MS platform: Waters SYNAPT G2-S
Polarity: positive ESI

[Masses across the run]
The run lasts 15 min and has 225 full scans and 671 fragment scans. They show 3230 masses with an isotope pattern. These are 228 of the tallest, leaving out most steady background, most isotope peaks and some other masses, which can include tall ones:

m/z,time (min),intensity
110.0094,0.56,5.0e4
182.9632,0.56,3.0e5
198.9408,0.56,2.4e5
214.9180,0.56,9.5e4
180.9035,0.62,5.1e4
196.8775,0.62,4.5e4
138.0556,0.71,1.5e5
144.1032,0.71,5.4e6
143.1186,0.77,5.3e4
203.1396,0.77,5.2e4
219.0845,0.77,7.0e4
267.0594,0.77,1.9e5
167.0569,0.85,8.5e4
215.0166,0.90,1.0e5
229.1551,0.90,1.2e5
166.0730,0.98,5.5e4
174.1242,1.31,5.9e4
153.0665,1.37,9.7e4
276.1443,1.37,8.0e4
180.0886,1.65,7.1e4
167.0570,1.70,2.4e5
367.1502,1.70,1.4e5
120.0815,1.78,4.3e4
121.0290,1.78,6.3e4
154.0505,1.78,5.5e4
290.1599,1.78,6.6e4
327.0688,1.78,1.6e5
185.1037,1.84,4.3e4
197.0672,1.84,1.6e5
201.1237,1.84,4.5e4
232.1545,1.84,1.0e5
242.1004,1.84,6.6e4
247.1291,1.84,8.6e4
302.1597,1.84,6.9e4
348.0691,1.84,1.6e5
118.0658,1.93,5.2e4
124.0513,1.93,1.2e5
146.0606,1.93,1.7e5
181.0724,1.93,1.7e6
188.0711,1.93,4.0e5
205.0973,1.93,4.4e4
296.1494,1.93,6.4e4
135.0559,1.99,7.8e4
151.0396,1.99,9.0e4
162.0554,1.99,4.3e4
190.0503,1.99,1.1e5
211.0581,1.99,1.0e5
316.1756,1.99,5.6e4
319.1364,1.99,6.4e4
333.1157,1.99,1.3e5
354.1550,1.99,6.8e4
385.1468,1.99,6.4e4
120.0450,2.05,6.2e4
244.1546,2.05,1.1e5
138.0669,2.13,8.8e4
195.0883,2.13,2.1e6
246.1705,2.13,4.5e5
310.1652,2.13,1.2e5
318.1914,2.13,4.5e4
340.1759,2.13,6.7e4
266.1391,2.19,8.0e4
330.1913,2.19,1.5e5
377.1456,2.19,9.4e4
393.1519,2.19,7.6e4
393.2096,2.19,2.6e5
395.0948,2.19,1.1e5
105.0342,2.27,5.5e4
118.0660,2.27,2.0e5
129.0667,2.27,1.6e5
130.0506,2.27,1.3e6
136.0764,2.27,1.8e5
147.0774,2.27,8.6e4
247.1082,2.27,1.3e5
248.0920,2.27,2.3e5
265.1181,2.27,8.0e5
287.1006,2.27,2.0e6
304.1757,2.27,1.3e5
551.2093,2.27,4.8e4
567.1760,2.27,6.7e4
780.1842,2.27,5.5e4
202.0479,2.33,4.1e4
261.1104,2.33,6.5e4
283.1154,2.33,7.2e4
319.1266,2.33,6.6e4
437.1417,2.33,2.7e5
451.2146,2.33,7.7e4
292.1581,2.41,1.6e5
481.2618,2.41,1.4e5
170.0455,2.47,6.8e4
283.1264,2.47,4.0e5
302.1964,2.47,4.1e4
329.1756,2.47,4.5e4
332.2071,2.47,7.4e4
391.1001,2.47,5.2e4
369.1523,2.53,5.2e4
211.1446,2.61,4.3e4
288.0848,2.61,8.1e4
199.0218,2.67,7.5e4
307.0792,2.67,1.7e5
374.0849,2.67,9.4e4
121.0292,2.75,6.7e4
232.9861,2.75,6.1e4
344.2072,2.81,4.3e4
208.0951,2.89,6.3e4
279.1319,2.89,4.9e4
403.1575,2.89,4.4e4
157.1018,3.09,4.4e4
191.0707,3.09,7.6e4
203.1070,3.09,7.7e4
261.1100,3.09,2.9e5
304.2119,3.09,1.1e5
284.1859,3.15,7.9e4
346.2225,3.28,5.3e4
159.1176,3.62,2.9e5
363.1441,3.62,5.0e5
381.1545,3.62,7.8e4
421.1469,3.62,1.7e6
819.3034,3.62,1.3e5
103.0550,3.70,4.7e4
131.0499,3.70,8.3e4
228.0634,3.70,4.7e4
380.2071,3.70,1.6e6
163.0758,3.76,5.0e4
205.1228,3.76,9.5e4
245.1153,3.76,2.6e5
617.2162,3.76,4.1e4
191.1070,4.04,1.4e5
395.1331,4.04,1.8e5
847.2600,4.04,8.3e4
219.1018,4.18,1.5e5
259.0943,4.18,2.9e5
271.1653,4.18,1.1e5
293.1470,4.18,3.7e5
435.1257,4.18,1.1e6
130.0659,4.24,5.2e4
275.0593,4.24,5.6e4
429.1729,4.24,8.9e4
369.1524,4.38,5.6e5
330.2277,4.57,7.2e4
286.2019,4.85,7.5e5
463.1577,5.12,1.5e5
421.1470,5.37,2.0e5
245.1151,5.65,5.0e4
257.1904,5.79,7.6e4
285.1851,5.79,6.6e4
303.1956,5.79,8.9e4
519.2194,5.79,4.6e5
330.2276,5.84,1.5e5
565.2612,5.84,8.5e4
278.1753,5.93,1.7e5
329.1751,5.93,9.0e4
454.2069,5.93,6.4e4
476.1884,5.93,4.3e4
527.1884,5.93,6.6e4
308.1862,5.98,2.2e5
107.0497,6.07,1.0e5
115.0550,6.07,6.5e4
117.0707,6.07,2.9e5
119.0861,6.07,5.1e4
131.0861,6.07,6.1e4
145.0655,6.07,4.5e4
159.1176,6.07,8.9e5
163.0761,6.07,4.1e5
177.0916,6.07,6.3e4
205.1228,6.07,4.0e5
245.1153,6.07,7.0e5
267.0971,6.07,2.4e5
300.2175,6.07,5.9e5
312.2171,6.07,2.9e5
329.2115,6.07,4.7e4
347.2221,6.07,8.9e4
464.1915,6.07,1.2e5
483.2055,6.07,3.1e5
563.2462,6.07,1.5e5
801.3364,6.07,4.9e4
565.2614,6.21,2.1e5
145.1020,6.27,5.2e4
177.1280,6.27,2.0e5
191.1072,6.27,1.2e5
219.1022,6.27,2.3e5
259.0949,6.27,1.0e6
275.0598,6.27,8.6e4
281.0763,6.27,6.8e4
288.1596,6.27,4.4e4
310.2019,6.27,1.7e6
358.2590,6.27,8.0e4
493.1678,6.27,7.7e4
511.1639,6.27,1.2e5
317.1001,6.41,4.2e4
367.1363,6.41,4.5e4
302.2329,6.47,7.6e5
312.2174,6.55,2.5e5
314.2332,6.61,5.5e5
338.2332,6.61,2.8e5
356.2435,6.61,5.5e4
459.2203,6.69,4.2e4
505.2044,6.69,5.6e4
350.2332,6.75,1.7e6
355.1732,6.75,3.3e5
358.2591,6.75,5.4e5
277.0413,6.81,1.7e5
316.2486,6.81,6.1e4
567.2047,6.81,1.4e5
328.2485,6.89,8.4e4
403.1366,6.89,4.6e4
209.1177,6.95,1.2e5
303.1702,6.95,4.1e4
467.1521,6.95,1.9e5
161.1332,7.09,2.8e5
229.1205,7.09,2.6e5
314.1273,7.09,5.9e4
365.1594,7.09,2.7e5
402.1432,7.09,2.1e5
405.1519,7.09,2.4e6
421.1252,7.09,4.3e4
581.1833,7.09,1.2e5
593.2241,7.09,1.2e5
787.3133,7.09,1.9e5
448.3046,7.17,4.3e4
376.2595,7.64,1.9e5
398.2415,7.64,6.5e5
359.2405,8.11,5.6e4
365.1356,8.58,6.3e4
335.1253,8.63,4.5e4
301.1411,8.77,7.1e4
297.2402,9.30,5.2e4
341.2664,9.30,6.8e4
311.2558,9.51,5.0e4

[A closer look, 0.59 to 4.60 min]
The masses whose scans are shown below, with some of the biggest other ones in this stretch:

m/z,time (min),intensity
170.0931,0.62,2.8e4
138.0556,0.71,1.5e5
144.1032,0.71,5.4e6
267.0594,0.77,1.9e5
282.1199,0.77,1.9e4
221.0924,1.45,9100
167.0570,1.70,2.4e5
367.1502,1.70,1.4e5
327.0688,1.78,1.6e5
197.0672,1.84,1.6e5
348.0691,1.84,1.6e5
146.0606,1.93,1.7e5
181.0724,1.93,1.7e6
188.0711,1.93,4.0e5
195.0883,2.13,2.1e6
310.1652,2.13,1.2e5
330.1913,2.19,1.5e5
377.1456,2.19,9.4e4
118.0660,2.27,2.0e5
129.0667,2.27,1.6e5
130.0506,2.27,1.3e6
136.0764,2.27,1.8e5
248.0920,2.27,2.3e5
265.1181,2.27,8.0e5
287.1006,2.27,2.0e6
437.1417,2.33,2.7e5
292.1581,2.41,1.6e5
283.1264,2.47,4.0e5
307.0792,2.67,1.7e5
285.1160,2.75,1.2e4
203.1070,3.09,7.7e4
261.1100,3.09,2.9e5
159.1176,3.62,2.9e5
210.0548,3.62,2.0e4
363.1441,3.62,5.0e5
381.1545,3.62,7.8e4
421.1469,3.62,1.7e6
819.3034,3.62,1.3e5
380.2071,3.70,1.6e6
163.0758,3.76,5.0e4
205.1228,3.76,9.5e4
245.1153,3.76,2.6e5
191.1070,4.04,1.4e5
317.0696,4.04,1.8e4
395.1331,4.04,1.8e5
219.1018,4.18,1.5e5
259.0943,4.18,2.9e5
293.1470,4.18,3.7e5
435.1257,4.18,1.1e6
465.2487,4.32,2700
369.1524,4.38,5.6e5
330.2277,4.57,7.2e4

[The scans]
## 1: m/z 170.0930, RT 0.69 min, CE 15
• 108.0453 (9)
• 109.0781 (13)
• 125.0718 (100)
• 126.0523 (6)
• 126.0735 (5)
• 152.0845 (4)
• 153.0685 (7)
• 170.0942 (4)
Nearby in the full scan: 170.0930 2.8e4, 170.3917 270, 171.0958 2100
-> C7H12N3O2+; most likely C7H11N3O2 as [M+H]+. No structure assigned. Confidence 0.96. Class: Carboxylic acids and derivatives.
Peak assignments:
108.0453 = C6H6NO+ (loss of CH6N2O)
125.0718 = C6H9N2O+ (loss of CH3NO)
170.0942 = C7H12N3O2+ (precursor)
Structure candidates, most likely first:
0.25 1-Methyl-L-histidine, Cn1cnc(CC(N)C(=O)O)c1 as [M+H]+
0.03 3-methylhistidine, C[n+]1c[nH]cc1CC(N)C(=O)O as [M+H]+
0.72 not listed

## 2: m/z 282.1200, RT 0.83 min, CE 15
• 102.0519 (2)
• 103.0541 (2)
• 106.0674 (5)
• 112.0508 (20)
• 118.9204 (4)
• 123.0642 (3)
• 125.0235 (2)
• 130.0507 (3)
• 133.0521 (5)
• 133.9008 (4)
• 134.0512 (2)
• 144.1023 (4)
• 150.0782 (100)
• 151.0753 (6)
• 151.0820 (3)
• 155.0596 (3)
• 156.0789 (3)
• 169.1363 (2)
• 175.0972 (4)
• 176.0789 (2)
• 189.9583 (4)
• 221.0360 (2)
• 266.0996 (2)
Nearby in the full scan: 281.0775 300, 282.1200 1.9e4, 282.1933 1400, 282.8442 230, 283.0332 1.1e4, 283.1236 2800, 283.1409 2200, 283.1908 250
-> Composition C11H16N5O4+; not identified further. Confidence 1.00. Class: Purine nucleosides.
Peak assignments:
112.0508 = C4H6N3O+
150.0782 = C6H8N5+

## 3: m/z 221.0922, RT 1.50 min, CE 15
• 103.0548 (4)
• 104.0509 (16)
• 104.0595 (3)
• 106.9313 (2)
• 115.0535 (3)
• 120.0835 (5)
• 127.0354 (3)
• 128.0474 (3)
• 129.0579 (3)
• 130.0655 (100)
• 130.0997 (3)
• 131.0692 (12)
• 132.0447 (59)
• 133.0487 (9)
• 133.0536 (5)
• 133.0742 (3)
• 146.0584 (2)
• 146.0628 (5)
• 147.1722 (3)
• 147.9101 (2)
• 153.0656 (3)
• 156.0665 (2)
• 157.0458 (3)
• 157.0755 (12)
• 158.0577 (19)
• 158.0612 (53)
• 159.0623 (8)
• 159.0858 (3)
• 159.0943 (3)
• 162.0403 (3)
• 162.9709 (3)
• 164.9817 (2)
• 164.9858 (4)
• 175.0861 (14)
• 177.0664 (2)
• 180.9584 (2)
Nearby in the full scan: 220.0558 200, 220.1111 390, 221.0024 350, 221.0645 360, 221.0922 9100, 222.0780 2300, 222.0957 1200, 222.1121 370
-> C11H13N2O3+; most likely C11H12N2O3 as [M+H]+. No structure assigned. Confidence 0.96.
Peak assignments:
104.0509 = C7H6N+
130.0655 = C9H8N+ (loss of C2H5NO3)
132.0447 = C8H6NO+ (loss of C3H7NO2)
157.0755 = C10H9N2+ (loss of CH2O2 + H2O)
158.0612 = C10H8NO+ (loss of CH5NO2)
175.0861 = C10H11N2O+ (loss of CH2O2)
Structure candidates for C11H12N2O3 [M+H]+, most likely first:
0.35 Oxindolylalanine, NC(CC1C(=O)Nc2ccccc21)C(=O)O
0.65 not listed

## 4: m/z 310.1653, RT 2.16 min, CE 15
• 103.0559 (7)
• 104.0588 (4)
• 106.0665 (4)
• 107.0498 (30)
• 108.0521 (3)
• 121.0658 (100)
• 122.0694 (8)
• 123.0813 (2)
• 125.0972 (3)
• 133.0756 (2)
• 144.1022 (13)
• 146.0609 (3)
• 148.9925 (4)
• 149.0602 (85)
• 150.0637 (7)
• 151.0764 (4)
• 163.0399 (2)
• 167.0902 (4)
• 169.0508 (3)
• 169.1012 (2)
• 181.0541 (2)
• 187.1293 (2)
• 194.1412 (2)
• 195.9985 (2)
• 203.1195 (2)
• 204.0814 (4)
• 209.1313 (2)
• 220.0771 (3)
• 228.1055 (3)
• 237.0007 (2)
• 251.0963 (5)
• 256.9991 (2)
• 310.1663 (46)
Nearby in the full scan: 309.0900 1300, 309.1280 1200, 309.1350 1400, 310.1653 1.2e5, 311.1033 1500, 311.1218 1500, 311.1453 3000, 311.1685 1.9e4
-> Composition C16H24NO5+; not identified further. Confidence 0.96.
Peak assignments:
107.0498 = C7H7O+
121.0658 = C8H9O+
144.1022 = C7H14NO2+
149.0602 = C9H9O2+
167.0902 = C6H15O5+
310.1663 = C16H24NO5+ (precursor)

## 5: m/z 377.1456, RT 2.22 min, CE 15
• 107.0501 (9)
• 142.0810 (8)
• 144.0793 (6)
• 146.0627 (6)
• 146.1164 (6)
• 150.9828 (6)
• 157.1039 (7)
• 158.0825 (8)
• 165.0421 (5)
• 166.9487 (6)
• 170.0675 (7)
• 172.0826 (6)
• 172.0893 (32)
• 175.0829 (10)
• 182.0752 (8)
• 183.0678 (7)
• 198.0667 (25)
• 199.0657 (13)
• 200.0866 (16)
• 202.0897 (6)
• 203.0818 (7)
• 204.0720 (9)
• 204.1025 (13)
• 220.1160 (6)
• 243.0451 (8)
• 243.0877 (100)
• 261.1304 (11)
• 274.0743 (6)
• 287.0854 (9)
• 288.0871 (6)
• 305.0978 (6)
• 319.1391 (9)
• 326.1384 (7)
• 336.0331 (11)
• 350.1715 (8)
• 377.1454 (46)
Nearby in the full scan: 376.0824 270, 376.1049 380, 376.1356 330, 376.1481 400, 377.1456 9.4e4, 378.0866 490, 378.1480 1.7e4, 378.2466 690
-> Tentatively Riboflavin, Cc1cc2nc3c(=O)[nH]c(=O)nc-3n(CC(O)C(O)C(O)CO)c2cc1C (C17H20N4O6, [M+H]+). Confidence 0.61.
Peak assignments:
107.0501 = C7H7O+
158.0825 = C7H12NO3+
170.0675 = C4H12NO6+
175.0829 = C5H11N4O3+
198.0667 = C11H8N3O+
200.0866 = C4H14N3O6+
203.0818 = C11H11N2O2+
204.1025 = C12H14NO2+
288.0871 = C15H14NO5+ (loss of C2H7N3O)
319.1391 = C15H19N4O4+ (loss of C2H2O2)
377.1454 = C17H21N4O6+ (precursor)
Structure candidates for C17H20N4O6 [M+H]+, most likely first:
0.61 Riboflavin, Cc1cc2nc3c(=O)[nH]c(=O)nc-3n(CC(O)C(O)C(O)CO)c2cc1C
0.09 Cc1ccc2c(nc3c(=O)[nH]c(=O)nc-3n2CC(O)C(O)C(O)CO)c1C
0.30 not listed

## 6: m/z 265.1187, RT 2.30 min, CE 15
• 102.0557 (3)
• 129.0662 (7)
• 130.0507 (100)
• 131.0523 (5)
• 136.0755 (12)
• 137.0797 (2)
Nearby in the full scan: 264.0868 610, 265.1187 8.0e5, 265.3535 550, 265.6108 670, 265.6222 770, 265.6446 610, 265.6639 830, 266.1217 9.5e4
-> Best structure, with high confidence: Phenylacetylglutamine, NC(=O)CCC(NC(=O)Cc1ccccc1)C(=O)O (C13H16N2O4, [M+H]+). Confidence 0.92. Class: Carboxylic acids and derivatives.
Peak assignments:
129.0662 = C5H9N2O2+
130.0507 = C5H8NO3+ from *C(CCC(N)=O)C(=O)O
136.0755 = C8H10NO+ from *NC(=O)Cc1ccccc1
Structure candidates for C13H16N2O4 [M+H]+, most likely first:
0.92 Phenylacetylglutamine, NC(=O)CCC(NC(=O)Cc1ccccc1)C(=O)O
0.08 not listed

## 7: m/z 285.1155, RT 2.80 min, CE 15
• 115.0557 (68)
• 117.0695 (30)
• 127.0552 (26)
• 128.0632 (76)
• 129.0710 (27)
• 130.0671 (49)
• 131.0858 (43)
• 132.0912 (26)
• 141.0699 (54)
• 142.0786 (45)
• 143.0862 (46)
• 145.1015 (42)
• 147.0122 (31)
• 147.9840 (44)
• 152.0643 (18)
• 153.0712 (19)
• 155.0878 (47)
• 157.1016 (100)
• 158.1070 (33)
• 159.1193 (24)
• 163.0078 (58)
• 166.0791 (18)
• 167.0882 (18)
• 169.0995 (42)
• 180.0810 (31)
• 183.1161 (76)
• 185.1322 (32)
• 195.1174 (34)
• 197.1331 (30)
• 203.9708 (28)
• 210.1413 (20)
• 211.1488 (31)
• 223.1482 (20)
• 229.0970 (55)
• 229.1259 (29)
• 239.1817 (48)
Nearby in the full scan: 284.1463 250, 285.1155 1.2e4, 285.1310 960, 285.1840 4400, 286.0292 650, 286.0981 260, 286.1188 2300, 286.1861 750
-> Low-mass fragments fit 157.1016 C12H13+, 145.1015 C11H13+, 143.0862 C11H11+, 141.0699 C11H9+, 131.0858 C10H11+, 129.0710 C10H9+, 127.0552 C10H7+.

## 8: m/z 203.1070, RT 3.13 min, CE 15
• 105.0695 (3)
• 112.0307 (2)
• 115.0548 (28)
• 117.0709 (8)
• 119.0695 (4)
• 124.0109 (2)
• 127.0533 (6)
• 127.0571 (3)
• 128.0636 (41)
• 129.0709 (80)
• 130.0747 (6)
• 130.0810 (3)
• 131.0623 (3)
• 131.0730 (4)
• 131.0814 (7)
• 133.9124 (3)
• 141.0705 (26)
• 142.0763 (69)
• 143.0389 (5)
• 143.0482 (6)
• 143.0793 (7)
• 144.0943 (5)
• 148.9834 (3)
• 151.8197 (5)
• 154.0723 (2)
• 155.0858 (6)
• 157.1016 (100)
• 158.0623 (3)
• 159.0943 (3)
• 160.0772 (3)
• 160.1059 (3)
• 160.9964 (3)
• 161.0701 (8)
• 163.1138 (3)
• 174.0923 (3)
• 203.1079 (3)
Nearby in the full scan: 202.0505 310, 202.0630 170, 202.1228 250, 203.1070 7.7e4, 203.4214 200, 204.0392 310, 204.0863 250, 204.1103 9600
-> Composition C13H15O2+; not identified further. Confidence 1.00.
Peak assignments:
115.0548 = C9H7+ (loss of C4H8O2)
117.0709 = C9H9+ (loss of C4H6O2)
127.0533 = C10H7+ (loss of C3H8O2)
129.0709 = C10H9+ (loss of C3H6O2)
141.0705 = C11H9+ (loss of C2H6O2)
143.0482 = C10H7O+ (loss of C3H8O)
155.0858 = C12H11+ (loss of CH4O2)
157.1016 = C12H13+ (loss of CH2O2)
203.1079 = C13H15O2+ (precursor)

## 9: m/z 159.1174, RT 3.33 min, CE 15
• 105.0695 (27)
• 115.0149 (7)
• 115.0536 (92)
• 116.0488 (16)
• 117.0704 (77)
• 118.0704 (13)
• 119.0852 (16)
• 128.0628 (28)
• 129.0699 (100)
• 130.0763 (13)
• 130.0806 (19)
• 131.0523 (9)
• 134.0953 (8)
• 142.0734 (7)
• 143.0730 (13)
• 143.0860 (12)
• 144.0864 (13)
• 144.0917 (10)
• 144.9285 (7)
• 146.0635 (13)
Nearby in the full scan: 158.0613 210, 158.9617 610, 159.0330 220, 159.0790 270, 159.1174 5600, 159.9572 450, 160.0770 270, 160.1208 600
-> Composition C12H15+; not identified further. Confidence 1.00.
Peak assignments:
105.0695 = C8H9+ (loss of C4H6)
115.0536 = C9H7+ (loss of C3H8)
117.0704 = C9H9+ (loss of C3H6)
119.0852 = C9H11+ (loss of C3H4)
129.0699 = C10H9+ (loss of C2H6)
143.0860 = C11H11+ (loss of CH4)

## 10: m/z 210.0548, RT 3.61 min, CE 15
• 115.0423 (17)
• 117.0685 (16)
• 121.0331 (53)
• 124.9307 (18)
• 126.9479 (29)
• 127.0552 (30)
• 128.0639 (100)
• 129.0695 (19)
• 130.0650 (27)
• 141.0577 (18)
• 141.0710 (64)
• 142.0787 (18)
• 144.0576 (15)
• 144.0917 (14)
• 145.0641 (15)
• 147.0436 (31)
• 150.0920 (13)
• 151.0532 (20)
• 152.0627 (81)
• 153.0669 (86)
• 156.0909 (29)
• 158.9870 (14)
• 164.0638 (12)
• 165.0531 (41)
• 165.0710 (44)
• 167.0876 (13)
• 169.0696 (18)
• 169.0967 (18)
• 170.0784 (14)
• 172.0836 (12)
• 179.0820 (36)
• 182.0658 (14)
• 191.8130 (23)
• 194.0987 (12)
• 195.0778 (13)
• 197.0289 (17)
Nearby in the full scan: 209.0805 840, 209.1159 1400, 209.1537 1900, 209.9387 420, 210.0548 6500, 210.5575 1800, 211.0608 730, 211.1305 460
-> Reads as multiply charged ion. This ion alone may not settle the call. Confidence 0.90.

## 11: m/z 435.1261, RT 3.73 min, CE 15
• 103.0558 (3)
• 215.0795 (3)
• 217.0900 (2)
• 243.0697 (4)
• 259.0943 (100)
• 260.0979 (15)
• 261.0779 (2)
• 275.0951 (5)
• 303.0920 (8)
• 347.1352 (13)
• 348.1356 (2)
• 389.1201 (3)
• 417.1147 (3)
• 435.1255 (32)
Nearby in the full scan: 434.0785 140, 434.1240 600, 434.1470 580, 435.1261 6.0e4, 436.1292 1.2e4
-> Losses from the precursor: C6H8O6 to 259.0943.

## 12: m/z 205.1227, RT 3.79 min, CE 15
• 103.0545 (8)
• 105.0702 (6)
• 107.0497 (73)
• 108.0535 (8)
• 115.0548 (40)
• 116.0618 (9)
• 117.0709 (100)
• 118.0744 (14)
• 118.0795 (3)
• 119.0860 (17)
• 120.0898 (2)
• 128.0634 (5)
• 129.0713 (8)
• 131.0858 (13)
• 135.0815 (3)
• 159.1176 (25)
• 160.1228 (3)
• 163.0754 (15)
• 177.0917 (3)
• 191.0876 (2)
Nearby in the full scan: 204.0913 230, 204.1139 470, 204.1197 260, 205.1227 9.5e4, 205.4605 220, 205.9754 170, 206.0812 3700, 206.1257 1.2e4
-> Composition C13H17O2+; not identified further. Confidence 1.00. Class: Phenylpropanoic acids.
Peak assignments:
103.0545 = C8H7+
105.0702 = C8H9+
107.0497 = C7H7O+ (loss of C6H10O)
115.0548 = C9H7+ (loss of C4H10O2)
117.0709 = C9H9+ (loss of C4H8O2)
119.0860 = C9H11+ (loss of C4H6O2)
129.0713 = C10H9+ (loss of C3H8O2)
131.0858 = C10H11+ (loss of C3H6O2)
159.1176 = C12H15+ (loss of CH2O2)
163.0754 = C10H11O2+ (loss of C3H6)

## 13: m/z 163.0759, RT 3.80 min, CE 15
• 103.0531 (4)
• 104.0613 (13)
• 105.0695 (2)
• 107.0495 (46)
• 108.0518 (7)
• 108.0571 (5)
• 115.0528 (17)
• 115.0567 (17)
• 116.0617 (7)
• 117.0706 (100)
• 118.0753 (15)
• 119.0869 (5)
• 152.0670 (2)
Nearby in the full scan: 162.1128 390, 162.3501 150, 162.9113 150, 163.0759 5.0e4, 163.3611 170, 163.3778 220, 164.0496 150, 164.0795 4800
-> Appears at about the same time as scan 12, whose fragments include this mass, so it may be a piece broken off in the ion source. Without that clue: Composition C10H11O2+; not identified further. May be an in-source fragment. Confidence 1.00.
Peak assignments:
103.0531 = C8H7+ (loss of C2H4O2)
107.0495 = C7H7O+ (loss of C3H4O)
117.0706 = C9H9+ (loss of CH2O2)
119.0869 = C9H11+ (loss of CO2)

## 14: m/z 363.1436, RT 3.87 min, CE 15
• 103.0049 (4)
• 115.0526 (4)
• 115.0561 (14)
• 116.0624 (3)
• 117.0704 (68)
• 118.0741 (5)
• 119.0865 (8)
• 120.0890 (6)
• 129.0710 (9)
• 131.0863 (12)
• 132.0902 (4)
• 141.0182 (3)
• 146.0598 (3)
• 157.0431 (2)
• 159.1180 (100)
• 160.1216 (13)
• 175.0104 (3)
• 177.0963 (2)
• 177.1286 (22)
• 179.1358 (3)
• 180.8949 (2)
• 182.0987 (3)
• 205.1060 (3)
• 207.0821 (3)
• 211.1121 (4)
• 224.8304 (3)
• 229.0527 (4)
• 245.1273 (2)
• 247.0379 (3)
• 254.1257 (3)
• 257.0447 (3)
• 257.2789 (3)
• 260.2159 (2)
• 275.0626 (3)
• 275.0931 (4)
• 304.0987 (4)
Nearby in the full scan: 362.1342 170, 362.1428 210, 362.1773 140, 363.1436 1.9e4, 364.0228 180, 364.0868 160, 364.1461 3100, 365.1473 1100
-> Composition C19H23O7+; not identified further. Confidence 0.98.
Peak assignments:
117.0704 = C9H9+
119.0865 = C9H11+
129.0710 = C10H9+
131.0863 = C10H11+
159.1180 = C12H15+
177.1286 = C12H17O+
275.0931 = C15H15O5+ (loss of C4H8O2)

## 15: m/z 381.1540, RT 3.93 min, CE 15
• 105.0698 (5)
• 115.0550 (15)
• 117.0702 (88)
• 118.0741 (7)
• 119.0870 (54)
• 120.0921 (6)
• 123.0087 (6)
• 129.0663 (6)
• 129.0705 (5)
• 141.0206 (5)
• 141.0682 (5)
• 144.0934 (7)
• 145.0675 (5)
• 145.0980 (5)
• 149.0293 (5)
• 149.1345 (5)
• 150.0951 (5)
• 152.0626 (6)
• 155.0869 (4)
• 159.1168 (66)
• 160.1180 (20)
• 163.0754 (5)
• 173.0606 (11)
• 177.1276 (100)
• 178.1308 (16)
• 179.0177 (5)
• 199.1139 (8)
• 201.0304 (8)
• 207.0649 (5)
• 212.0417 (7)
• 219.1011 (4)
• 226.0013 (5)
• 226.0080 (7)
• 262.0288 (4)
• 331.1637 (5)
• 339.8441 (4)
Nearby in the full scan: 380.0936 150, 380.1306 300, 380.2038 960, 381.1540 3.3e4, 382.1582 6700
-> Composition C19H25O8+; not identified further. This ion alone may not settle the call. Confidence 0.93.
Peak assignments:
105.0698 = C8H9+
115.0550 = C9H7+
117.0702 = C9H9+
119.0870 = C9H11+
129.0705 = C10H9+
155.0869 = C12H11+
159.1168 = C12H15+
163.0754 = C10H11O2+
173.0606 = C11H9O2+
177.1276 = C12H17O+
179.0177 = C5H7O7+
207.0649 = C11H11O4+
219.1011 = C13H15O3+

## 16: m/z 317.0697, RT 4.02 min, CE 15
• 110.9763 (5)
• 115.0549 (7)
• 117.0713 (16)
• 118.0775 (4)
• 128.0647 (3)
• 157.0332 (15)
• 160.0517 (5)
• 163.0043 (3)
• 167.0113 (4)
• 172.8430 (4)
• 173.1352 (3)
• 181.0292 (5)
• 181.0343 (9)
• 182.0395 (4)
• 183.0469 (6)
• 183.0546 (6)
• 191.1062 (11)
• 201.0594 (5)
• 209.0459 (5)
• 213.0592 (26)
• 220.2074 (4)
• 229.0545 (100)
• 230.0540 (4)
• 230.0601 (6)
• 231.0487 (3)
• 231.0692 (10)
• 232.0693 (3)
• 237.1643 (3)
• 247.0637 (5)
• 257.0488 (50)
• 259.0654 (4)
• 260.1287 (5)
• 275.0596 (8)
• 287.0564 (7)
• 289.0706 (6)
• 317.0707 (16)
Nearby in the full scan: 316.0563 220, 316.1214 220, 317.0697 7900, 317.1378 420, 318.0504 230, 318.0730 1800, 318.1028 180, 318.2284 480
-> Formula candidates: C14H13N4O3S+ 0.69; C13H17O7S+ 0.17. Top candidate: [M+H]+ of C14H12N4O3S. If C14H13N4O3S+: fragments: 275.0596 C12H11N4O2S+, 257.0488 C12H9N4OS+, 231.0692 C11H11N4S+, 229.0545 C11H9N4S+, 181.0343 C6H5N4O3+, 160.0517 C8H6N3O+, 157.0332 C7H9O2S+, 117.0713 C9H9+, 115.0549 C9H7+. Losses from the precursor: C2H4O2 to 257.0488, C3H2O3 to 231.0692.

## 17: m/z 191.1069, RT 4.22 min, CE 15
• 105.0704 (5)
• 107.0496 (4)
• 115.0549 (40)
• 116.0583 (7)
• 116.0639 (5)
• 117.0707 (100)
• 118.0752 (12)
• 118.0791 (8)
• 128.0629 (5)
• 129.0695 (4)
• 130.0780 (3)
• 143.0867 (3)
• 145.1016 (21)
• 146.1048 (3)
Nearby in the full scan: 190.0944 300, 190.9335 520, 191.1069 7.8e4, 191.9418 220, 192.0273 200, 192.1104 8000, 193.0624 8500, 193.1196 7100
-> Composition C12H15O2+; not identified further. Confidence 1.00.
Peak assignments:
105.0704 = C8H9+ (loss of C4H6O2)
107.0496 = C7H7O+ (loss of C5H8O)
115.0549 = C9H7+ (loss of C3H8O2)
117.0707 = C9H9+ (loss of C3H6O2)
129.0695 = C10H9+ (loss of C2H6O2)
145.1016 = C11H13+ (loss of CH2O2)

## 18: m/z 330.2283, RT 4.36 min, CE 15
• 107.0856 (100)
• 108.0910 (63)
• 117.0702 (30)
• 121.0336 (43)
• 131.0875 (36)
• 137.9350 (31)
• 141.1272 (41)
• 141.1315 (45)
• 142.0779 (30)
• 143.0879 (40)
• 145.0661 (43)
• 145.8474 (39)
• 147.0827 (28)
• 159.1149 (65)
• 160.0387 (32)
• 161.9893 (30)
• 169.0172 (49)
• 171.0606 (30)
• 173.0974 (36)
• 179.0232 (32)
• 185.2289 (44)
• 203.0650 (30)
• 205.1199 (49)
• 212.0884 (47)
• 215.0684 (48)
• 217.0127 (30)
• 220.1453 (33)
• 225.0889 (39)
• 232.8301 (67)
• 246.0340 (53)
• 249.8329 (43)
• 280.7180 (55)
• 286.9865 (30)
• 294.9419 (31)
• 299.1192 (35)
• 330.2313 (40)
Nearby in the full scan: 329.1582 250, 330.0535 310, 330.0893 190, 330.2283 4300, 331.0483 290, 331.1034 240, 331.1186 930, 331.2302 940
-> Composition C17H32NO5+; not identified further. A better scan would help confirm this. Much of the strong signal is not assigned to this ion.

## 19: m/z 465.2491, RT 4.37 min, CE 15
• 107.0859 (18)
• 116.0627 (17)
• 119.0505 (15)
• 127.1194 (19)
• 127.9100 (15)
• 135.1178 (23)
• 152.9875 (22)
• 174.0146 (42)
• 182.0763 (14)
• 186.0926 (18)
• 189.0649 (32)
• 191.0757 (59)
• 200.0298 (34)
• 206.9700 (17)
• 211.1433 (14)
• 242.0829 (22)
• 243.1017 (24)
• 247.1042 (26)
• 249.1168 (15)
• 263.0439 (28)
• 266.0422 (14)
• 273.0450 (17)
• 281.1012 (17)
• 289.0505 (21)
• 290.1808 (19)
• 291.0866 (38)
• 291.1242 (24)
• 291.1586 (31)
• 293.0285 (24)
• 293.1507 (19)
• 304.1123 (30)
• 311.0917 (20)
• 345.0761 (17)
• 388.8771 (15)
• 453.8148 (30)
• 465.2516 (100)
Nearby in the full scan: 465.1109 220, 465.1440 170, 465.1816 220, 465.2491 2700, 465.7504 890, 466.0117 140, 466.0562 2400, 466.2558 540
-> Low-mass fragments fit 135.1178 C10H15+, 107.0859 C8H11+. The spectrum may be mixed.

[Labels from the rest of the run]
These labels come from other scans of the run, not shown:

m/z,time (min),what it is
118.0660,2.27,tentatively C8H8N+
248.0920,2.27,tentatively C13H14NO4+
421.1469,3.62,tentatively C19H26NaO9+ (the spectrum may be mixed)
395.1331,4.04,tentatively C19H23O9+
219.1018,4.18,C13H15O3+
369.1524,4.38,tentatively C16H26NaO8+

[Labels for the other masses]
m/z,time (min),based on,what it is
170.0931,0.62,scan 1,probably C7H11N3O2 [M+H]+
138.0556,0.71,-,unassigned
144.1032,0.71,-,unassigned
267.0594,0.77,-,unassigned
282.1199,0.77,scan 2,C11H16N5O4+
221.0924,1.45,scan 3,probably C11H12N2O3 [M+H]+
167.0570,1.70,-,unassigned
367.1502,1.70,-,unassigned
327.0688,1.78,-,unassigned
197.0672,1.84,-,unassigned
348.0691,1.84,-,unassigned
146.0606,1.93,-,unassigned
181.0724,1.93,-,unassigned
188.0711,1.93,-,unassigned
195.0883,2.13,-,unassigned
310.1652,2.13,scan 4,C16H24NO5+
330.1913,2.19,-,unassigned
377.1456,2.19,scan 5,"tentatively Riboflavin, C17H20N4O6 [M+H]+"
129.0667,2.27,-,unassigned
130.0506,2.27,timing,probably an in-source fragment of the molecule that gives 265.1181 (Phenylacetylglutamine)
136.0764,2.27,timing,probably an in-source fragment of the molecule that gives 265.1181 (Phenylacetylglutamine)
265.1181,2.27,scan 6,"Phenylacetylglutamine, C13H16N2O4 [M+H]+"
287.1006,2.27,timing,probably [M+Na]+ of the molecule that gives 265.1181 (Phenylacetylglutamine)
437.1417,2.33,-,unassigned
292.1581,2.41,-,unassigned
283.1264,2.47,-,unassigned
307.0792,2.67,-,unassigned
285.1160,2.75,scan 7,unassigned
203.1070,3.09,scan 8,C13H15O2+
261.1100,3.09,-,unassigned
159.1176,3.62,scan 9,C12H15+
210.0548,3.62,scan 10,probably a multiply charged ion
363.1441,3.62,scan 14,C19H23O7+
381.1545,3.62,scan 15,probably C19H25O8+
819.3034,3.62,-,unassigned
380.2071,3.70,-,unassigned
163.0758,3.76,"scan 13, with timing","C10H11O2+, probably an in-source fragment of the molecule that gives 205.1228 (C13H17O2+)"
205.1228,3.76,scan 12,C13H17O2+
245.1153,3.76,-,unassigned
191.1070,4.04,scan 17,C12H15O2+
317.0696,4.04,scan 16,unassigned
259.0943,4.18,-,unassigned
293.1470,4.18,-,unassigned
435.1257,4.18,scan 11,unassigned
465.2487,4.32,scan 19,unassigned
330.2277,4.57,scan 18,probably C17H32NO5+ (the spectrum may be mixed)

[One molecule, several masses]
- At 2.27 min, 4 masses probably come from one molecule, Phenylacetylglutamine (C13H16N2O4): 265.1181 [M+H]+, 287.1006 [M+Na]+, 130.0506 fragment and 136.0764 fragment.